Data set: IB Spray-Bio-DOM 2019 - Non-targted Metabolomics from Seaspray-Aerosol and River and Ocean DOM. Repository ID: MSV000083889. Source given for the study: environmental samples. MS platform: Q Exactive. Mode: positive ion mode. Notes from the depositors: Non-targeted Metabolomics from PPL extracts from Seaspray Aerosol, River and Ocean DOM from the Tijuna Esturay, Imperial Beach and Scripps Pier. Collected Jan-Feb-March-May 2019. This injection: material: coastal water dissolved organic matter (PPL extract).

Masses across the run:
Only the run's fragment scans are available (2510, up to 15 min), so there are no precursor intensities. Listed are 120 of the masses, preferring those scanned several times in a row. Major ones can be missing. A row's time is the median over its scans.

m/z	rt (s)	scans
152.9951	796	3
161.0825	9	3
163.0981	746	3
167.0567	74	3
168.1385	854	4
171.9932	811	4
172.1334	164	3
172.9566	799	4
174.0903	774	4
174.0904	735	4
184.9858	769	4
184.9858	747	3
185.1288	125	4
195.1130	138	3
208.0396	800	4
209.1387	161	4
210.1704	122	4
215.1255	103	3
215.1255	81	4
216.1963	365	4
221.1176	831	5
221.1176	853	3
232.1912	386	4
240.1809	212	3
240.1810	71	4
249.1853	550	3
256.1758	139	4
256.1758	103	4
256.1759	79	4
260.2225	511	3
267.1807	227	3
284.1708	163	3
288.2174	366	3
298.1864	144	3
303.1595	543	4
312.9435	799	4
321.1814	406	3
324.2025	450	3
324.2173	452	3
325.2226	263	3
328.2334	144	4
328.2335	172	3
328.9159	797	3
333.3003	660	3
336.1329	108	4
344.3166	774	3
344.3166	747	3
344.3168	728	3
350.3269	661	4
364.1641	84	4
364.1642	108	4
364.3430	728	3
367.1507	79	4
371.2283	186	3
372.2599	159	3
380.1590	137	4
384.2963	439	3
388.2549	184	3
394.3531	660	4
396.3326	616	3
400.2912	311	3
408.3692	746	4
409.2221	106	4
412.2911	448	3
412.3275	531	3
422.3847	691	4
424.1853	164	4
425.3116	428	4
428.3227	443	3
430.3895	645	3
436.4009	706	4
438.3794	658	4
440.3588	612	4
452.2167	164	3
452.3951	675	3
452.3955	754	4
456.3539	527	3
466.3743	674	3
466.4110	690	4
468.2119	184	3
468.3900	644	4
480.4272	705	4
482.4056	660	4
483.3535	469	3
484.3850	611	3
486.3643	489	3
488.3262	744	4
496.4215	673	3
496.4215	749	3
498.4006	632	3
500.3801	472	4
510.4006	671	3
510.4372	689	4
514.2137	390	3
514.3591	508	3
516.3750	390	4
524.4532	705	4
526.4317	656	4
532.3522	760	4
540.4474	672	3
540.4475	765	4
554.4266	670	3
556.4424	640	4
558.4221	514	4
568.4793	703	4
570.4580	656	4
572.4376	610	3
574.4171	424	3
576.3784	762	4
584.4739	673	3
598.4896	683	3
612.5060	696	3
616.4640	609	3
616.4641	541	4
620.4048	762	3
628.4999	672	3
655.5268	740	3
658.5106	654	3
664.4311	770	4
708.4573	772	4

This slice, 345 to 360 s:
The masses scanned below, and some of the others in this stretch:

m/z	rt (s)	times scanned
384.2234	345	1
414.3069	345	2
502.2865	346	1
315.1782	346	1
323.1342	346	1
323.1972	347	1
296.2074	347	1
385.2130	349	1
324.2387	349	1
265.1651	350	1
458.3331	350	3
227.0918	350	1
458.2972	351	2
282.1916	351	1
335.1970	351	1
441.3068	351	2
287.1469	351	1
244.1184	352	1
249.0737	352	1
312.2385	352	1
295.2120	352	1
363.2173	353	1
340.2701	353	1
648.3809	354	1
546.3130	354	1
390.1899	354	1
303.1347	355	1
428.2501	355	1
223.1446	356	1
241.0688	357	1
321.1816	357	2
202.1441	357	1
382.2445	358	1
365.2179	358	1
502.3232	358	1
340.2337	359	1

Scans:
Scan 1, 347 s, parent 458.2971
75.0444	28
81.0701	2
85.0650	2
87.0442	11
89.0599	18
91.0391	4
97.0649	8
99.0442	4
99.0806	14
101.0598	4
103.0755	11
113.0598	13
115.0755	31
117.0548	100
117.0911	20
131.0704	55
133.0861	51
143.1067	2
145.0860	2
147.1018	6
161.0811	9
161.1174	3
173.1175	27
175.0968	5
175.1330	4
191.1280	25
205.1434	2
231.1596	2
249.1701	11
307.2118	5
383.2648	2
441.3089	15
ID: Ion C20H44NO10+, likely [M+NH4]+ of C20H40O10; structure open.
Peak formulas, by exact mass: 75.0444: C3H7O2+ | 87.0442: C4H7O2+ | 89.0599: C4H9O2+ | 97.0649: C6H9O+ | 99.0806: C6H11O+ | 103.0755: C5H11O2+ | 113.0598: C6H9O2+ | 115.0755: C6H11O2+ | 117.0548: C5H9O3+ | 117.0911: C6H13O2+ | 131.0704: C6H11O3+ | 147.1018: C7H15O3+ | 161.0811: C7H13O4+ | 173.1175: C9H17O3+ | 175.0968: C8H15O4+ | 175.1330: C9H19O3+ | 191.1280: C9H19O4+ | 249.1701: C12H25O5+ | 307.2118: C15H31O6+ (loss of C5H13NO4)

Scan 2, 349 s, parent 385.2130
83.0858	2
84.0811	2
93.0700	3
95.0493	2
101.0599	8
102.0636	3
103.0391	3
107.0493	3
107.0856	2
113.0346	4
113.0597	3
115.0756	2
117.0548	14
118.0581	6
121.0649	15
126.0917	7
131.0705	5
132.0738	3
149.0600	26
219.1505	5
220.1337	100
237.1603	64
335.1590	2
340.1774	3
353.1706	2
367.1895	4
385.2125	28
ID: The ion is C22H29N2O4+.
Peak formulas, by exact mass: 101.0599: C5H9O2+ | 117.0548: C5H9O3+ | 121.0649: C8H9O+ | 126.0917: C7H12NO+ | 131.0705: C6H11O3+ | 149.0600: C9H9O2+ | 219.1505: C13H19N2O+ (loss of C9H10O3) | 220.1337: C13H18NO2+ (loss of C9H11NO2) | 237.1603: C13H21N2O2+ (loss of C9H8O2) | 385.2125: precursor

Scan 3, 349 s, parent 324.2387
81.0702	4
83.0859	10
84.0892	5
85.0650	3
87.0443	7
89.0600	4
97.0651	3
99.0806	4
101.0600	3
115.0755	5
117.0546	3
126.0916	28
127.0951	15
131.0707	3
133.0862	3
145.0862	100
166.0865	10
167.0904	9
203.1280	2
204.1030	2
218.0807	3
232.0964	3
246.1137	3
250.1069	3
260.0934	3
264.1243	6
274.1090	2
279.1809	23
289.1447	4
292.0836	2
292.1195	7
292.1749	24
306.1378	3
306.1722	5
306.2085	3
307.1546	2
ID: Tentative composition C15H34NO6+.
Peak formulas, by exact mass: 83.0859: C6H11+ | 87.0443: C4H7O2+ | 89.0600: C4H9O2+ | 115.0755: C6H11O2+ | 145.0862: C7H13O3+ | 166.0865: C9H12NO2+ | 279.1809: C13H27O6+ (loss of C2H7N)

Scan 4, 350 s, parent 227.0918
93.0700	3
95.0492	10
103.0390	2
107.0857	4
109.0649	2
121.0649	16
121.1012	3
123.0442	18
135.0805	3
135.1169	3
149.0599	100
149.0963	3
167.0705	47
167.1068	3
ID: Ion C11H15O5+, likely [M+H]+ of C11H14O5; structure open.
Peak formulas, by exact mass: 95.0492: C6H7O+ (loss of C5H8O4) | 107.0857: C8H11+ (loss of C3H4O5) | 121.0649: C8H9O+ (loss of C3H6O4) | 123.0442: C7H7O2+ (loss of C4H8O3) | 149.0599: C9H9O2+ (loss of C2H6O3) | 167.0705: C9H11O3+ (loss of C2H4O2)

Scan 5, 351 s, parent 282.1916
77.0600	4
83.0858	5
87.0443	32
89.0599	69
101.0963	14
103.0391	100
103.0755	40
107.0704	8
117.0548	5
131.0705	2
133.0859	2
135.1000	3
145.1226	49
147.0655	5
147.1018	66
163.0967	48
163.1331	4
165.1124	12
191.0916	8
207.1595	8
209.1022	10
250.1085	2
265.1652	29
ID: [M+NH4]+ of C12H24O6; best candidate, uncertain: 2-[2-[2-(2-butoxyethoxy)ethoxy]ethoxy]acetic acid, CCCCOCCOCCOCCOCC(=O)O.
Candidates for C12H24O6 [M+NH4]+, with the chance of each: 52% 2-[2-[2-(2-butoxyethoxy)ethoxy]ethoxy]acetic acid, CCCCOCCOCCOCCOCC(=O)O | 48% something else
Peak formulas, by exact mass: 77.0600: C3H9O2+ | 83.0858: C6H11+ | 87.0443: C4H7O2+ | 89.0599: C4H9O2+ (loss of C8H19NO4) | 101.0963: C6H13O+ (loss of C6H15NO5) | 103.0391: C4H7O3+ | 103.0755: C5H11O2+ (loss of C7H17NO4) | 107.0704: C4H11O3+ (loss of C8H17NO3) | 117.0548: C5H9O3+ | 145.1226: C8H17O2+ (loss of C4H11NO4) | 147.0655: C6H11O4+ | 147.1018: C7H15O3+ (loss of C5H13NO3) | 163.0967: C7H15O4+ (loss of C5H13NO2) | 163.1331: C8H19O3+ (loss of C4H9NO3) | 165.1124: C7H17O4+ (loss of C5H11NO2) | 207.1595: C10H23O4+ (loss of C2H5NO2) | 209.1022: C8H17O6+ (loss of C4H11N) | 265.1652: C12H25O6+ (loss of NH3)

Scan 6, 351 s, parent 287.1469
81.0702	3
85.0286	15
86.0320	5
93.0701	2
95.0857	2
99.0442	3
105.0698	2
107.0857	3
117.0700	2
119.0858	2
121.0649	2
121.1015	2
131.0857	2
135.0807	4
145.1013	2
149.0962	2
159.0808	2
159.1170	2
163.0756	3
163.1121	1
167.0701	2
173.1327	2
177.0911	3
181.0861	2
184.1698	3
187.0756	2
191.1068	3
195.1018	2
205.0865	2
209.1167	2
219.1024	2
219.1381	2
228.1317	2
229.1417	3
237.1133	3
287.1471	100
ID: Appears at about the same time as scan 5, and the two masses fit one molecule, C12H24O6, as [M+NH4]+ there and [M+Na]+ here. That would make the ion C12H24NaO6+.
Peak formulas, by exact mass: 81.0702: C6H9+ | 85.0286: C4H5O2+ | 93.0701: C7H9+ | 95.0857: C7H11+ | 99.0442: C5H7O2+ | 105.0698: C8H9+ | 107.0857: C8H11+ | 117.0700: C9H9+ | 119.0858: C9H11+ | 121.0649: C8H9O+ | 121.1015: C9H13+ | 131.0857: C10H11+ | 135.0807: C9H11O+ | 145.1013: C11H13+ | 149.0962: C10H13O+ | 159.0808: C11H11O+ | 163.0756: C10H11O2+ | 163.1121: C11H15O+ | 167.0701: C9H11O3+ | 177.0911: C11H13O2+ | 181.0861: C10H13O3+ | 191.1068: C12H15O2+ | 195.1018: C11H15O3+ | 209.1167: C12H17O3+ | 229.1417: C10H22NaO4+ (loss of C2H2O2) | 287.1471: precursor

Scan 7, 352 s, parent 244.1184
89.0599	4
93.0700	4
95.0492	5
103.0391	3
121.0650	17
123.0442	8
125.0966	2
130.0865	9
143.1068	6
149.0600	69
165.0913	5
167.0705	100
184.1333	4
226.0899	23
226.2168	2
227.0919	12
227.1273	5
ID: Elutes with scan 4, and together they fit one molecule, C11H14O5, as [M+H]+ there and [M+NH4]+ here. The ion is then C11H18NO5+.
Peak formulas, by exact mass: 89.0599: C4H9O2+ (loss of C7H9NO3) | 95.0492: C6H7O+ (loss of C5H11NO4) | 121.0650: C8H9O+ (loss of C3H9NO4) | 123.0442: C7H7O2+ (loss of C4H11NO3) | 143.1068: C8H15O2+ (loss of C3H3NO3) | 149.0600: C9H9O2+ | 165.0913: C10H13O2+ (loss of CH5NO3) | 167.0705: C9H11O3+ (loss of C2H7NO2) | 227.0919: C11H15O5+ (loss of NH3)

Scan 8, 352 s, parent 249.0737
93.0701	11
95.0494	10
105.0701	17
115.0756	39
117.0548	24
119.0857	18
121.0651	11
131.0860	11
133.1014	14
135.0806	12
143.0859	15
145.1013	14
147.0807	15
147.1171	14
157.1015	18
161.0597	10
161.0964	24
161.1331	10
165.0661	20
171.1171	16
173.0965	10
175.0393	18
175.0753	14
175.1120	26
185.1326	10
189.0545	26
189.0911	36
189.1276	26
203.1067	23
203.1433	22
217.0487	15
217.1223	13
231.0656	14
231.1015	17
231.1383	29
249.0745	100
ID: Elutes with scan 4, and the two masses fit one molecule, C11H14O5, as [M+H]+ there and [M+Na]+ here. So this ion is probably C11H14NaO5+.

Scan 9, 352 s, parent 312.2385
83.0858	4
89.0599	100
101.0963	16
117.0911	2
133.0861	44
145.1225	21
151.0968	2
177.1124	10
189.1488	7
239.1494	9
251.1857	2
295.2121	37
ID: [M+NH4]+ of C14H30O6, probably 2-[2-[2-[2-(2-butoxyethoxy)ethoxy]ethoxy]ethoxy]ethanol, CCCCOCCOCCOCCOCCOCCO.
Candidates for C14H30O6 [M+NH4]+, with the chance of each: 73% 2-[2-[2-[2-(2-butoxyethoxy)ethoxy]ethoxy]ethoxy]ethanol, CCCCOCCOCCOCCOCCOCCO | 27% something else
Peak formulas, by exact mass: 83.0858: C6H11+ | 89.0599: C4H9O2+ from *CCOCCO | 101.0963: C6H13O+ from *CCOCCCC | 145.1225: C8H17O2+ from *CCOCCOCCCC | 239.1494: C10H23O6+ from *OCCOCCOCCOCCOCCO | 295.2121: C14H31O6+ (loss of NH3)

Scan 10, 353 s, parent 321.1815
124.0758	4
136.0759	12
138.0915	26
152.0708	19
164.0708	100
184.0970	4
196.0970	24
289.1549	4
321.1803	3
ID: Ion C17H25N2O4+, likely [M+H]+ of C17H24N2O4; structure open. This scan alone may not settle the call.
Peak formulas, by exact mass: 136.0759: C8H10NO+ (loss of C9H15NO3) | 138.0915: C8H12NO+ (loss of C9H13NO3) | 152.0708: C8H10NO2+ (loss of C9H15NO2) | 164.0708: C9H10NO2+ (loss of C8H15NO2) | 184.0970: C9H14NO3+ (loss of C8H11NO) | 196.0970: C10H14NO3+ (loss of C7H11NO) | 289.1549: C16H21N2O3+ (loss of CH4O) | 321.1803: precursor

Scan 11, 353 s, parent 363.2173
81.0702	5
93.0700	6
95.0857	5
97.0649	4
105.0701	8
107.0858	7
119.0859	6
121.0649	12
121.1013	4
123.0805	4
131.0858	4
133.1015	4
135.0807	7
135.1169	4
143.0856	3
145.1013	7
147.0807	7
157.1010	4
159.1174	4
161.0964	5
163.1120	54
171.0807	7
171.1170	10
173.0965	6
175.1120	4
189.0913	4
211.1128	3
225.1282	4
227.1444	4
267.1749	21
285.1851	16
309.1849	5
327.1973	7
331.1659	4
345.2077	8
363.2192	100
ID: Ion C21H31O5+, likely [M+H]+ of C21H30O5; structure open. Class: Steroids and steroid derivatives.
Candidates for C21H30O5 [M+H]+, with the chance of each: 16% CC12CCC(=O)C=C1CCC1C2C(=O)CC2(C)C1CCC2(O)C(O)CO | 3% CC(=O)C1C(O)C(O)C2C3CCC4=CC(=O)CCC4(C)C3C(O)CC12C | 3% CC12CCC(=O)C=C1CCC1C2C(=O)CC2(C)C(C(O)CO)CCC12O | 78% something else
Peak formulas, by exact mass: 81.0702: C6H9+ | 93.0700: C7H9+ | 95.0857: C7H11+ | 97.0649: C6H9O+ | 105.0701: C8H9+ | 107.0858: C8H11+ | 119.0859: C9H11+ | 121.0649: C8H9O+ | 121.1013: C9H13+ | 123.0805: C8H11O+ | 131.0858: C10H11+ | 135.0807: C9H11O+ | 135.1169: C10H15+ | 143.0856: C11H11+ | 145.1013: C11H13+ | 147.0807: C10H11O+ | 157.1010: C12H13+ | 159.1174: C12H15+ | 161.0964: C11H13O+ | 163.1120: C11H15O+ | 171.0807: C12H11O+ (loss of C9H20O4) | 171.1170: C13H15+ (loss of C8H16O5) | 173.0965: C12H13O+ (loss of C9H18O4) | 175.1120: C12H15O+ (loss of C9H16O4) | 189.0913: C12H13O2+ (loss of C9H18O3) | 227.1444: C16H19O+ (loss of C5H12O4) | 267.1749: C19H23O+ | 285.1851: C19H25O2+ (loss of C2H6O3) | 309.1849: C21H25O2+ (loss of 3 H2O) | 345.2077: C21H29O4+ (loss of H2O) | 363.2192: precursor

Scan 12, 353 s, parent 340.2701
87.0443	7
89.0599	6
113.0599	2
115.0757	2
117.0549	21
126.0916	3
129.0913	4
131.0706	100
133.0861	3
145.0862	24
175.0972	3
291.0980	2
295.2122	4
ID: Ion C16H38NO6+, likely [M+NH4]+ of C16H34O6; structure open. Class: Organooxygen compounds.
Peak formulas, by exact mass: 87.0443: C4H7O2+ | 89.0599: C4H9O2+ | 117.0549: C5H9O3+ | 131.0706: C6H11O3+ | 145.0862: C7H13O3+ | 295.2122: C14H31O6+ (loss of C2H7N)

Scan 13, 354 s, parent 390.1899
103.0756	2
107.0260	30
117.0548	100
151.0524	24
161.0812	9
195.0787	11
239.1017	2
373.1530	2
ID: [M+NH4]+ of C15H29ClO8; best candidate, uncertain: COC(=O)COCCOCCOCCOCCOCCOCCCl.
Candidates for C15H29ClO8 [M+NH4]+, with the chance of each: 65% COC(=O)COCCOCCOCCOCCOCCOCCCl | 6% O=C(O)CCOCCOCCOCCOCCOCCOCCCl | 29% something else
Peak formulas, by exact mass: 107.0260: C4H8ClO+ | 117.0548: C5H9O3+ | 151.0524: C6H12ClO2+ | 161.0812: C7H13O4+ | 195.0787: C8H16ClO3+ (loss of C7H17NO5)

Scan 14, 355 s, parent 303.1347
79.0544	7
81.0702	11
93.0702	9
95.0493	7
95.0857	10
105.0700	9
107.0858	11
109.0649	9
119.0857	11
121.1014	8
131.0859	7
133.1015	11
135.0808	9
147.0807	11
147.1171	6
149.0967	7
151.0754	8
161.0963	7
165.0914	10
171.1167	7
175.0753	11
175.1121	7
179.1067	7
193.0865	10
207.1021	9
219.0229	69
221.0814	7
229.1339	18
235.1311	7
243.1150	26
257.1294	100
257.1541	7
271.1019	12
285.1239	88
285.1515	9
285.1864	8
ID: Ion C16H19N2O4+, likely [M+H]+ of C16H18N2O4; structure open.
Candidates for C16H18N2O4 [M+H]+, with the chance of each: 14% C=CC1=C(C)C(=O)NC1=CC1=C(C)C(CCC(=O)O)C(=O)N1 | 8% C=CC1=C(C)C(=CC2=C(C)C(CCC(=O)O)C(=O)N2)NC1=O | 78% something else
Peak formulas, by exact mass: 79.0544: C6H7+ | 81.0702: C6H9+ | 93.0702: C7H9+ | 95.0493: C6H7O+ | 95.0857: C7H11+ | 105.0700: C8H9+ (loss of C8H10N2O4) | 107.0858: C8H11+ (loss of C8H8N2O4) | 109.0649: C7H9O+ (loss of C9H10N2O3) | 119.0857: C9H11+ (loss of C7H8N2O4) | 121.1014: C9H13+ (loss of C7H6N2O4) | 131.0859: C10H11+ (loss of C6H8N2O4) | 135.0808: C9H11O+ (loss of C7H8N2O3) | 147.0807: C10H11O+ (loss of C6H8N2O3) | 147.1171: C11H15+ (loss of C5H4N2O4) | 149.0967: C10H13O+ (loss of C6H6N2O3) | 151.0754: C9H11O2+ (loss of C7H8N2O2) | 161.0963: C11H13O+ (loss of C5H6N2O3) | 165.0914: C10H13O2+ (loss of C6H6N2O2) | 171.1167: C13H15+ (loss of C3H4N2O4) | 175.0753: C11H11O2+ (loss of C5H8N2O2) | 175.1121: C12H15O+ (loss of C4H4N2O3) | 179.1067: C11H15O2+ (loss of C5H4N2O2) | 193.0865: C11H13O3+ (loss of C5H6N2O) | 207.1021: C12H15O3+ (loss of C4H4N2O) | 221.0814: C12H13O4+ (loss of C4H6N2) | 229.1339: C14H17N2O+ (loss of C2H2O3) | 257.1294: C15H17N2O2+ (loss of CH2O2) | 285.1239: C16H17N2O3+ (loss of H2O)

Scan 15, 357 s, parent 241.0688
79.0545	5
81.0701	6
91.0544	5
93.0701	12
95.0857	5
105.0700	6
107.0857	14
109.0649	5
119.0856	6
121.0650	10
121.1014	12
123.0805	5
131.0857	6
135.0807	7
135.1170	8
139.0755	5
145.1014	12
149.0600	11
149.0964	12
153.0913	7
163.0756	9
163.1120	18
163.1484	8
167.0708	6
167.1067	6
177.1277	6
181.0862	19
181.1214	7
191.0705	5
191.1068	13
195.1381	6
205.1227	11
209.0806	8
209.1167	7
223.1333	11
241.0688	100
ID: Tentative composition C9H14NaO6+. The call may need more than this one scan.

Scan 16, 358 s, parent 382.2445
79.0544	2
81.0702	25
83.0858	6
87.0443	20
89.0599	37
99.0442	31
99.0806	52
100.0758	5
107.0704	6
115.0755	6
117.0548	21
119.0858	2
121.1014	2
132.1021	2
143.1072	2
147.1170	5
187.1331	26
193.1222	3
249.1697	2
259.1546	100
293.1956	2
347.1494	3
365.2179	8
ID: Ion C17H36NO8+, likely [M+NH4]+ of C17H32O8; structure open.
Peak formulas, by exact mass: 81.0702: C6H9+ | 83.0858: C6H11+ | 87.0443: C4H7O2+ | 89.0599: C4H9O2+ | 99.0442: C5H7O2+ | 99.0806: C6H11O+ | 107.0704: C4H11O3+ | 115.0755: C6H11O2+ | 117.0548: C5H9O3+ | 147.1170: C11H15+ | 187.1331: C10H19O3+ (loss of C7H17NO5) | 365.2179: C17H33O8+ (loss of NH3)

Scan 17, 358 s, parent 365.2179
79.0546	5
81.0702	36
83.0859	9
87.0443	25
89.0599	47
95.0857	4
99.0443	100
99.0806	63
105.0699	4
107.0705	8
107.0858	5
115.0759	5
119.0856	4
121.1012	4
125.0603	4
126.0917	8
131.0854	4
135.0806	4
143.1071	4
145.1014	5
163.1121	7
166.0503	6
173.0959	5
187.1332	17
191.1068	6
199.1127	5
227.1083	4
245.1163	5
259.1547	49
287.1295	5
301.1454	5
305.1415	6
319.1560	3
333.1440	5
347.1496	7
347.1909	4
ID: Elutes with scan 16, and the two masses fit one molecule, C17H32O8, as [M+NH4]+ there and [M+H]+ here. That would make the ion C17H33O8+.
Peak formulas, by exact mass: 79.0546: C6H7+ | 81.0702: C6H9+ | 83.0859: C6H11+ | 87.0443: C4H7O2+ | 89.0599: C4H9O2+ | 99.0443: C5H7O2+ | 99.0806: C6H11O+ | 105.0699: C8H9+ | 107.0705: C4H11O3+ | 107.0858: C8H11+ | 115.0759: C6H11O2+ | 119.0856: C9H11+ | 135.0806: C9H11O+ | 145.1014: C11H13+ | 163.1121: C11H15O+ | 173.0959: C12H13O+ | 187.1332: C10H19O3+ (loss of C7H14O5) | 191.1068: C12H15O2+ | 199.1127: C14H15O+ | 259.1547: C13H23O5+ (loss of C4H10O3)

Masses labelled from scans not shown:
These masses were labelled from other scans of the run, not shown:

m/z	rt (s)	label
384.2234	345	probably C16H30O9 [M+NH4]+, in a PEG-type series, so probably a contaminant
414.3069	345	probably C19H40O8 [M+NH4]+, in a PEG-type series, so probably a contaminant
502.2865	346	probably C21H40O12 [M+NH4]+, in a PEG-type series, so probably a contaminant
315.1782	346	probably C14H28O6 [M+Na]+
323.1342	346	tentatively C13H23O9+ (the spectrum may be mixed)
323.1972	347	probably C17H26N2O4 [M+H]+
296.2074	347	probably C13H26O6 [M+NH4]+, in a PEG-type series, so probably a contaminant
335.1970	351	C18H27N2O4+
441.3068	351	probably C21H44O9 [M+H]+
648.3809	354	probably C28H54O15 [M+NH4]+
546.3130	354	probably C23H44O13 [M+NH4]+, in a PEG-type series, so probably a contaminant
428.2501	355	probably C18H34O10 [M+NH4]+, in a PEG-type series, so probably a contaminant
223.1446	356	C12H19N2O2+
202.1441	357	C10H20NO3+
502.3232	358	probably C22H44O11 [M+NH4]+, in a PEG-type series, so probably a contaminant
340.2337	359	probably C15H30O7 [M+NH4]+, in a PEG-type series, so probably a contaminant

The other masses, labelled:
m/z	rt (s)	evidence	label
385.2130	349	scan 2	C22H29N2O4+
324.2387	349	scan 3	tentatively C15H34NO6+
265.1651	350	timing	probably [M+H]+ of the molecule that gives 282.1916 (C12H24O6), usually a lab contaminant
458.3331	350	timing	probably [M+NH4]+ of the molecule that gives 441.3068 (C21H44O9)
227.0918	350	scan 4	probably C11H14O5 [M+H]+
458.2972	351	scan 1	probably C20H40O10 [M+NH4]+, in a PEG-type series, so probably a contaminant
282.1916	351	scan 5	tentatively 2-[2-[2-(2-butoxyethoxy)ethoxy]ethoxy]acetic acid, C12H24O6 [M+NH4]+, usually a lab contaminant
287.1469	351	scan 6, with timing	probably [M+Na]+ of the molecule that gives 282.1916 (C12H24O6), usually a lab contaminant
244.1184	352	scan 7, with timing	probably [M+NH4]+ of the molecule that gives 227.0918 (C11H14O5)
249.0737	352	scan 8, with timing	probably [M+Na]+ of the molecule that gives 227.0918 (C11H14O5)
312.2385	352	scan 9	likely 2-[2-[2-[2-(2-butoxyethoxy)ethoxy]ethoxy]ethoxy]ethanol, C14H30O6 [M+NH4]+, usually a lab contaminant
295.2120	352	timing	probably [M+H]+ of the molecule that gives 312.2385 (C14H30O6), usually a lab contaminant
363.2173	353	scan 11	probably C21H30O5 [M+H]+
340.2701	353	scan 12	probably C16H34O6 [M+NH4]+
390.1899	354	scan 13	tentatively COC(=O)COCCOCCOCCOCCOCCOCCCl, C15H29ClO8 [M+NH4]+, usually a lab contaminant
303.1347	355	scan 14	probably C16H18N2O4 [M+H]+
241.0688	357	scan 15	tentatively C9H14NaO6+
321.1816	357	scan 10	probably C17H24N2O4 [M+H]+
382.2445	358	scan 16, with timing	probably [M+NH4]+ of the molecule that gives 365.2179 (C17H32O8)
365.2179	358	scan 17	probably C17H32O8 [M+H]+

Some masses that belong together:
- At 350 s, 3 masses probably come from one molecule, C11H14O5: 227.0918 [M+H]+, 249.0737 [M+Na]+ and 244.1184 [M+NH4]+.
- At 351 s, 3 masses probably come from one molecule, tentatively 2-[2-[2-(2-butoxyethoxy)ethoxy]ethoxy]acetic acid (C12H24O6), usually a lab contaminant: 282.1916 [M+NH4]+, 265.1651 [M+H]+ and 287.1469 [M+Na]+.
- At 351 s, 2 masses probably come from one molecule, C21H44O9: 441.3068 [M+H]+ and 458.3331 [M+NH4]+.
- At 352 s, 2 masses probably come from one molecule, likely 2-[2-[2-[2-(2-butoxyethoxy)ethoxy]ethoxy]ethoxy]ethanol (C14H30O6), usually a lab contaminant: 312.2385 [M+NH4]+ and 295.2120 [M+H]+.
- At 358 s, 2 masses probably come from one molecule, C17H32O8: 365.2179 [M+H]+ and 382.2445 [M+NH4]+.